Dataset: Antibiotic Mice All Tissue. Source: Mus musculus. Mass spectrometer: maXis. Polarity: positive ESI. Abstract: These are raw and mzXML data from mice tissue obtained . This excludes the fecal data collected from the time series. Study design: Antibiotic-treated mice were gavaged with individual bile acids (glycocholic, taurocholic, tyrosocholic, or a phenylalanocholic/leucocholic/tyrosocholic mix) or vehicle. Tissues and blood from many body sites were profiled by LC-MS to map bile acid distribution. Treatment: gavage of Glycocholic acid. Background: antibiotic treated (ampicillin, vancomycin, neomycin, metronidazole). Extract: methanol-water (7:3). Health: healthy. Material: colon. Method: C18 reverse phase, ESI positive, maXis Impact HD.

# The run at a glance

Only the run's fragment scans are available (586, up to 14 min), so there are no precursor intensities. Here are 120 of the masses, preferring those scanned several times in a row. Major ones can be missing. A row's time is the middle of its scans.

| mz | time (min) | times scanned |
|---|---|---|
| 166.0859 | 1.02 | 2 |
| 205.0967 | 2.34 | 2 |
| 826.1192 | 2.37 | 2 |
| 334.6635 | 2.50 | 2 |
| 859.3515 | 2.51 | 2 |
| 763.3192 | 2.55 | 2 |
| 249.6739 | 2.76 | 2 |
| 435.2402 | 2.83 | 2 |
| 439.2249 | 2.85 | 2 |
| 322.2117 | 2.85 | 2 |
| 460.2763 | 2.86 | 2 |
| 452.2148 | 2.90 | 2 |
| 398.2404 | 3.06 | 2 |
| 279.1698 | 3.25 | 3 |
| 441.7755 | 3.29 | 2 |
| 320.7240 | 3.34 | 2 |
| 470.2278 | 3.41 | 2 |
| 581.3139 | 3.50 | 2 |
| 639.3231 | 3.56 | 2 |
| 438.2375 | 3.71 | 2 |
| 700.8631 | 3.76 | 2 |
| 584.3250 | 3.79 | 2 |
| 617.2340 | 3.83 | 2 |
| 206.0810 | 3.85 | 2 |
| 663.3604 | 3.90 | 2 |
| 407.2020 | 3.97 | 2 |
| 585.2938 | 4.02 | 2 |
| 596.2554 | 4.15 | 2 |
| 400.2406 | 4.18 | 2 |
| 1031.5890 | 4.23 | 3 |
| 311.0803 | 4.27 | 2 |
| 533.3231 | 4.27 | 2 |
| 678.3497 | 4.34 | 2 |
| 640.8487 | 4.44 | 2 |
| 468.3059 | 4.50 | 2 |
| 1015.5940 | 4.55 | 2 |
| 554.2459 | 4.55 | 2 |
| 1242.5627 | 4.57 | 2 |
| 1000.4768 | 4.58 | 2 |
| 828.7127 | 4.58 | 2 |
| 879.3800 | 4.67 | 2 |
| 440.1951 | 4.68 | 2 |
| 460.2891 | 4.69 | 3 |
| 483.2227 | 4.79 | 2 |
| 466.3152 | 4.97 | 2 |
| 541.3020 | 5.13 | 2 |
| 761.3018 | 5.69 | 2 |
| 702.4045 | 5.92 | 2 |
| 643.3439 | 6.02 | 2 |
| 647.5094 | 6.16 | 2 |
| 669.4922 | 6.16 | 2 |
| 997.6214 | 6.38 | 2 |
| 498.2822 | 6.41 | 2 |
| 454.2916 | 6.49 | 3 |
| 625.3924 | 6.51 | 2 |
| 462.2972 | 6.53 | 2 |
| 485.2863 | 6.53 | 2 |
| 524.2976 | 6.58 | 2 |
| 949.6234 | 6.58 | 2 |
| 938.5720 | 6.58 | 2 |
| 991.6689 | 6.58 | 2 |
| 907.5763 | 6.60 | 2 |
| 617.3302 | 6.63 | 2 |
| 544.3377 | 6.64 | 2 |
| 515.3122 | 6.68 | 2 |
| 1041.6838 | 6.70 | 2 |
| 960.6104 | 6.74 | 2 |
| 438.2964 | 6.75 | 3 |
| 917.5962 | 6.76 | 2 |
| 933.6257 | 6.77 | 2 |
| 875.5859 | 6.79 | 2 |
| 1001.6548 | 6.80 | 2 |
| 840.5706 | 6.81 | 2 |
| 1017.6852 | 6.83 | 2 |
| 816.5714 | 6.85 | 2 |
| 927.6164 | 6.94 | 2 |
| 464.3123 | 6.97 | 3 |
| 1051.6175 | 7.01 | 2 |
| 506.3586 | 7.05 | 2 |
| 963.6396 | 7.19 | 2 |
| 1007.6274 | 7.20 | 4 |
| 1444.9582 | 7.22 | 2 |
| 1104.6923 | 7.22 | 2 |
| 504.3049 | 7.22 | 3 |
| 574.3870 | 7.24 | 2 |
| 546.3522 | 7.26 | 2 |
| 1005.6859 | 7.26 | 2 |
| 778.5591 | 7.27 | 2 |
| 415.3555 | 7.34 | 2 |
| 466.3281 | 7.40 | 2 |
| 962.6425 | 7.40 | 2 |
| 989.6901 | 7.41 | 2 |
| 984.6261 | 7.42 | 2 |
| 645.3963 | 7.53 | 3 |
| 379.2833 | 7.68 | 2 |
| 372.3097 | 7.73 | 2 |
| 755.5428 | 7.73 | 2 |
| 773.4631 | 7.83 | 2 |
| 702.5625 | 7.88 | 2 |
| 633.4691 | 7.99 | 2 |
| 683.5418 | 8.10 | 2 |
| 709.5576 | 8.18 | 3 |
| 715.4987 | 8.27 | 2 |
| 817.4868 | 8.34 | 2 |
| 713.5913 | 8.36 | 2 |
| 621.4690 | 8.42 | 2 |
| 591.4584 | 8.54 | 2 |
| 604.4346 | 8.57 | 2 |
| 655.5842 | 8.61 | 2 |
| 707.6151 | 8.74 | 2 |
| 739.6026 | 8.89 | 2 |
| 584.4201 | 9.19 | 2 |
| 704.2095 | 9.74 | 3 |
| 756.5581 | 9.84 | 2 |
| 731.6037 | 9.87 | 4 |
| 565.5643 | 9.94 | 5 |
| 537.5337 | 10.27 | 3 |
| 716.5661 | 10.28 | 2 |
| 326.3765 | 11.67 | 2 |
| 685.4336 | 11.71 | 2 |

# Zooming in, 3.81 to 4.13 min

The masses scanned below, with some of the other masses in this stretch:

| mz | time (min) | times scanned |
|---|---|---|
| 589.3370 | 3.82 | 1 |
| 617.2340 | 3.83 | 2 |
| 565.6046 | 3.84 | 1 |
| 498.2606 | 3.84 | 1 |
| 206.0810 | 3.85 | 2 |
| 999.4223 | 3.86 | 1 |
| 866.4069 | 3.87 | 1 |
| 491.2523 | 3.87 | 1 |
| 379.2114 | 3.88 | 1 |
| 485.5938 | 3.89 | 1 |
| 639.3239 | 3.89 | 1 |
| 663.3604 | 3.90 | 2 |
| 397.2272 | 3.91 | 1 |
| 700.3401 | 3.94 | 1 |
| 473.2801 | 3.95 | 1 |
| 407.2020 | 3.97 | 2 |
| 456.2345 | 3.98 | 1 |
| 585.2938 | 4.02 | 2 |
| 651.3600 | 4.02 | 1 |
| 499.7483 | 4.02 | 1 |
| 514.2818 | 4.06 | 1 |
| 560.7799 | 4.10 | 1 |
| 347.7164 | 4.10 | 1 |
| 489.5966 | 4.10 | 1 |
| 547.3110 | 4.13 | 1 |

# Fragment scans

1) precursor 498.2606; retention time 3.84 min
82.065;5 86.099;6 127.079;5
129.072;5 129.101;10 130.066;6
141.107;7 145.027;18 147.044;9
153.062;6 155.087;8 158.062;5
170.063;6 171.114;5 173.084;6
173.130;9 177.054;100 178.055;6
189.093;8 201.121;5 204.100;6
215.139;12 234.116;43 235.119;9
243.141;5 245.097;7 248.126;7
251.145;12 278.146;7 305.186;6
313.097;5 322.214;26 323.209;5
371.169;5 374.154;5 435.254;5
Tentatively Di-feruloyl-spermidine, COc1cc(C=CC(=O)NCCCCNCCCNC(=O)C=Cc2ccc(O)c(OC)c2)ccc1O or a related isomer (C27H35N3O6, [M+H]+). (p = 0.56).
Possible structures for C27H35N3O6 [M+H]+ (probability):
Di-feruloyl-spermidine, COc1cc(C=CC(=O)NCCCCNCCCNC(=O)C=Cc2ccc(O)c(OC)c2)ccc1O (0.45)
none of these (0.55)
Peak formulas, by exact mass:
82.065 = C5H8N+
129.101 = C6H13N2O+
130.066 = C9H8N+
147.044 = C9H7O2+
177.054 = C10H9O3+
215.139 = C10H19N2O3+
234.116 = C16H14N2+•
248.126 = C14H18NO3+
305.186 = C17H25N2O3+
322.214 = C22H28NO+
323.209 = C21H27N2O+

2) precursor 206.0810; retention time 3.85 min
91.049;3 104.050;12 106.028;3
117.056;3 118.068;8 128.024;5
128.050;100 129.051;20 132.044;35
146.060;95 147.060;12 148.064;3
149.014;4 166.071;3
Best ion formula, uncertain: C11H12NO3+. May be an in-source fragment. (p = 0.77).
Peak formulas, by exact mass:
128.050 = C9H6N+
132.044 = C8H6NO+
146.060 = C9H8NO+

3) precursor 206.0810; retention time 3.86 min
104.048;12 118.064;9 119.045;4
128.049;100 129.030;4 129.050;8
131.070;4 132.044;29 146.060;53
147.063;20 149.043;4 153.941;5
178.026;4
Tentatively Methyl oxindole-3-acetate, COC(=O)CC1C(=O)Nc2ccccc21 (C11H11NO3, [M+H]+). (p = 0.67).
Possible structures for C11H11NO3 [M+H]+ (probability):
Methyl oxindole-3-acetate, COC(=O)CC1C(=O)Nc2ccccc21 (0.67)
2-(4-oxo-2,3-dihydro-1H-quinolin-2-yl)acetic acid, O=C(O)CC1CC(=O)c2ccccc2N1 (0.04)
none of these (0.29)
Peak formulas, by exact mass:
104.048 = C7H6N+
118.064 = C8H8N+
128.049 = C9H6N+
132.044 = C8H6NO+
146.060 = C9H8NO+

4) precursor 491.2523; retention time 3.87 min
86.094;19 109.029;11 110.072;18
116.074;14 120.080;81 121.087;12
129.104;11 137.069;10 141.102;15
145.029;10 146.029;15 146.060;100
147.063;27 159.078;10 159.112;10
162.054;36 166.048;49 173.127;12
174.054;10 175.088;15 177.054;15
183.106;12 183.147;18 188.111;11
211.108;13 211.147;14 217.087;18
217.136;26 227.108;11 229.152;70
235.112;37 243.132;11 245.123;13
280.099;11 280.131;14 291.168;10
Small ions: 159.112 C7H15N2O2+, 120.080 C8H10N+, 109.029 C6H5O2+.

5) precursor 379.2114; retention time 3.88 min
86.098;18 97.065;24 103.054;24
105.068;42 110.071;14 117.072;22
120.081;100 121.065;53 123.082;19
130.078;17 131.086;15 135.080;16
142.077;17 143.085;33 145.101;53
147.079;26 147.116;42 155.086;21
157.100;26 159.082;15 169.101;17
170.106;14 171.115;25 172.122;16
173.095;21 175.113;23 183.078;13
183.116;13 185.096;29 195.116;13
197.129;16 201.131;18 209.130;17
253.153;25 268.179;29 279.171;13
Small ions: 169.101 C13H13+, 155.086 C12H11+, 147.116 C11H15+, 145.101 C11H13+, 143.085 C11H11+, 131.086 C10H11+, 121.065 C8H9O+, 120.081 C8H10N+, 103.054 C8H7+, 97.065 C6H9O+.

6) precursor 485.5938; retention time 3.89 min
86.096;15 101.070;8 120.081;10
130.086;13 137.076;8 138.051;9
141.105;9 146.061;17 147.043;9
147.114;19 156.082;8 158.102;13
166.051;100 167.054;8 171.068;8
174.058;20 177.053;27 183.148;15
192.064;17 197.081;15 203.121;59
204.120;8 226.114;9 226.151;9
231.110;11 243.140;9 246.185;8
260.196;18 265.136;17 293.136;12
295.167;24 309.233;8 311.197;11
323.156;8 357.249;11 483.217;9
Small ions: 130.086 C6H12NO2+, 120.081 C8H10N+, 101.070 C4H9N2O+, 86.096 C5H12N+.

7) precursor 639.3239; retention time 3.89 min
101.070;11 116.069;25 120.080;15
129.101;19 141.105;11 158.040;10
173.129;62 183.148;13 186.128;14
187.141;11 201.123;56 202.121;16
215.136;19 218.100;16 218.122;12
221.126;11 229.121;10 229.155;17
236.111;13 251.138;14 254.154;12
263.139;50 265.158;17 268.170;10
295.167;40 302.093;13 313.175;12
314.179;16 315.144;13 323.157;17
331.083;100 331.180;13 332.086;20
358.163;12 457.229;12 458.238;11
Best ion formula, uncertain: C30H47N4O11+. A better scan would help confirm this. (p = 0.61).
Peak formulas, by exact mass:
101.070 = C4H9N2O+
116.069 = C5H10NO2+
120.080 = C8H10N+
173.129 = C8H17N2O2+
183.148 = C10H19N2O+
186.128 = C13H16N+
201.123 = C9H17N2O3+
202.121 = C11H14N4+•
229.121 = C15H17O2+
229.155 = C14H19N3+•
236.111 = C9H18NO6+
251.138 = C13H19N2O3+
254.154 = C17H20NO+
263.139 = C14H19N2O3+
265.158 = C19H21O+
268.170 = C18H22NO+
295.167 = C18H21N3O+•
313.175 = C15H25N2O5+
314.179 = C12H28NO8+
358.163 = C20H24NO5+
457.229 = C20H33N4O8+
458.238 = C22H36NO9+

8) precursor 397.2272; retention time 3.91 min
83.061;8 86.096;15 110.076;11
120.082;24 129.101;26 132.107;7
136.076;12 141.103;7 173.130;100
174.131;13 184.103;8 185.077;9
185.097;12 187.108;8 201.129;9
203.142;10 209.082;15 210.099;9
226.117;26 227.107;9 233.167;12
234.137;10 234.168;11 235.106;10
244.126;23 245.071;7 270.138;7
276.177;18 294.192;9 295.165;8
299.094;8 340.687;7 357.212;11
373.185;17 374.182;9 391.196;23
Small ions: 86.096 C5H12N+.

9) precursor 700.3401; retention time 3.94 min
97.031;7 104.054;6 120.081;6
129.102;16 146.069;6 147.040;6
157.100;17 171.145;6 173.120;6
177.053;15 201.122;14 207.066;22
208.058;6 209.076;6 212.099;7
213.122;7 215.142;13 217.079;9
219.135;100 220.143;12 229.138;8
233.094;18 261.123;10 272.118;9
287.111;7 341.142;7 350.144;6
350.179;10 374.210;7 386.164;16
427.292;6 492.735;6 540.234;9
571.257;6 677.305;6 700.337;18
Level 4: C38H43F2N7O4 | [M+H]+.
Peak formulas, by exact mass:
129.102 = C6H13N2O+
201.122 = C9H17N2O3+
207.066 = C12H7N4+
212.099 = C10H12F2N3+
229.138 = C16H18F+
350.144 = C21H18F2N3+
700.337 = precursor

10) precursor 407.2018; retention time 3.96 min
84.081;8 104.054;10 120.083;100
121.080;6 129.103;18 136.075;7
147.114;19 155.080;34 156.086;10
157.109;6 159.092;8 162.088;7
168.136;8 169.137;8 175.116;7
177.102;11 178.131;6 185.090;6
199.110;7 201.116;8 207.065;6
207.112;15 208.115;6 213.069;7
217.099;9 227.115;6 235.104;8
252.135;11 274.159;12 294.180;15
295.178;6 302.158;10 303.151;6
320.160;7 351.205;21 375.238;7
Small ions: 159.092 C10H11N2+, 129.103 C6H13N2O+.

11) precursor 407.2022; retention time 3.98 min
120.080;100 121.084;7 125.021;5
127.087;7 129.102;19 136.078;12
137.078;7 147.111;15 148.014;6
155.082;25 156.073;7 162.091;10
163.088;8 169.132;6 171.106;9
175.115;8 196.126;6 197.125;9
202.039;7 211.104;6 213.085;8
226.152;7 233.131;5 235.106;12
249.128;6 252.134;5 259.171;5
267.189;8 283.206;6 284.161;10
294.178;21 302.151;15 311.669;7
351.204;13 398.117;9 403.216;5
Small ions: 129.102 C6H13N2O+, 120.080 C8H10N+.

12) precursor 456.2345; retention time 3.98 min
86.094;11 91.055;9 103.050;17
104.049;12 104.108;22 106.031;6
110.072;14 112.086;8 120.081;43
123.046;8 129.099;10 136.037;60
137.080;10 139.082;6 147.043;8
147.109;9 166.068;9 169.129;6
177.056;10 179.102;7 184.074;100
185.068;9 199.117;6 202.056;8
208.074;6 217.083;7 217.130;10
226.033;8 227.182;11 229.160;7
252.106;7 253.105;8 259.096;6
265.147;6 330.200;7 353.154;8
Likely formula C19H38NO9P ([M+H]+, ion C19H39NO9P+). A better scan would help confirm this. (p = 0.71).
Peak formulas, by exact mass:
91.055 = C7H7+
104.049 = C7H6N+
104.108 = C5H14NO+
120.081 = C8H10N+
137.080 = C5H13O4+
147.043 = C9H7O2+
177.056 = C13H7N+•
208.074 = C14H10NO+
217.083 = C6H18O6P+
226.033 = C9H8NO6+

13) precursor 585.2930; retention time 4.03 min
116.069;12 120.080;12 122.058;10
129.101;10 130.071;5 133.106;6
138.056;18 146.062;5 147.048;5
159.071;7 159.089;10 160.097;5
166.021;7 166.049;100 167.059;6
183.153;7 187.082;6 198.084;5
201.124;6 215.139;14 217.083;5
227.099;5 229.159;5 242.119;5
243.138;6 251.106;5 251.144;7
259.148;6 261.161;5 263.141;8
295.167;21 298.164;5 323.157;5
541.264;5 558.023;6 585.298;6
Small ions: 160.097 C7H14NO3+, 120.080 C8H10N+.

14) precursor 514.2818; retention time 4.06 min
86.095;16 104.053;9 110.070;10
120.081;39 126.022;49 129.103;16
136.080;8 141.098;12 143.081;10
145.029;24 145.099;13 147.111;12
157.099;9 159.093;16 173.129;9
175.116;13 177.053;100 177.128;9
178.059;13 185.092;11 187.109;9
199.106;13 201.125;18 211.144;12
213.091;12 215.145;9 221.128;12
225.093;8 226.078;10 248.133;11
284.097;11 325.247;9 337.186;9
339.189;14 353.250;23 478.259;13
Likely formula C26H43NO7S ([M+H]+, ion C26H44NO7S+). A better scan would help confirm this. (p = 0.78).
Possible structures for C26H43NO7S [M+H]+ (probability):
7-oxo-taurodeoxycholate, CC(CCC(=O)NCCS(=O)(=O)O)C1CCC2C3C(=O)CC4CC(O)CCC4(C)C3CC(O)C12C (0.13)
CC(CCC(=O)NCCS(=O)(=O)O)C1CCC2C3C(=O)C(O)C4CC(O)CCC4(C)C3CCC12C (in silico) (0.11)
none of these (0.76)
Peak formulas, by exact mass:
86.095 = C5H12N+
104.053 = C4H10NS+
120.081 = C8H10N+
126.022 = C2H8NO3S+
145.029 = C9H5O2+
177.053 = C10H9O3+
177.128 = C12H17O+
213.091 = C14H13O2+
215.145 = C12H23OS+
225.093 = C12H17O2S+
353.250 = C21H37O2S+
478.259 = C26H40NO5S+

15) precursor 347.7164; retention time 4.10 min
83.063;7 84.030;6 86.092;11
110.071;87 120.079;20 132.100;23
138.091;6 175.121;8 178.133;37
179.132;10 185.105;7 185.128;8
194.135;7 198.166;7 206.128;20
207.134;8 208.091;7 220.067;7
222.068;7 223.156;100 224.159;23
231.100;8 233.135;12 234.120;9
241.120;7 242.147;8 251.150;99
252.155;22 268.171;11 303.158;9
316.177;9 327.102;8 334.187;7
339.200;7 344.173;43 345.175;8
Small ions: 138.091 C8H12NO+, 110.071 C5H8N3+.

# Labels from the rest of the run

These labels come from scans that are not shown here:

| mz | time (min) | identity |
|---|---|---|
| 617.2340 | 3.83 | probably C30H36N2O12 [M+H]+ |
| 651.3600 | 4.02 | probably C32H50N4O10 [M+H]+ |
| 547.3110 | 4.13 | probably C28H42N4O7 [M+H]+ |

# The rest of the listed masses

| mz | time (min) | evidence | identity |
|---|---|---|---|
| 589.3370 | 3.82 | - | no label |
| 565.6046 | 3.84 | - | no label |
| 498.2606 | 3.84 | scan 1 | tentatively Di-feruloyl-spermidine or an isomer, C27H35N3O6 [M+H]+ |
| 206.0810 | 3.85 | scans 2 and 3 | tentatively Methyl oxindole-3-acetate, C11H11NO3 [M+H]+ |
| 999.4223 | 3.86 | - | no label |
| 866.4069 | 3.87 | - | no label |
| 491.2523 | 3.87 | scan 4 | no label |
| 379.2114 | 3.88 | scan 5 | no label |
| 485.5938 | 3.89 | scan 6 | no label |
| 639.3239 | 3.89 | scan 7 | tentatively C30H47N4O11+ |
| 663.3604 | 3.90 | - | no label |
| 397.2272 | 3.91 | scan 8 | no label |
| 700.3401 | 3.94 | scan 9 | probably C38H43F2N7O4 [M+H]+ |
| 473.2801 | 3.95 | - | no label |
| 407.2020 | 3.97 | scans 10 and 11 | no label |
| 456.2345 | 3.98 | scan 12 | probably C19H38NO9P [M+H]+ |
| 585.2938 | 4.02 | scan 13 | no label |
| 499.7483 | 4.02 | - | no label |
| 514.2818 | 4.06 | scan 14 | probably C26H43NO7S [M+H]+ |
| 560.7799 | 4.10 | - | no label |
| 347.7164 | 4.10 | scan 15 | no label |
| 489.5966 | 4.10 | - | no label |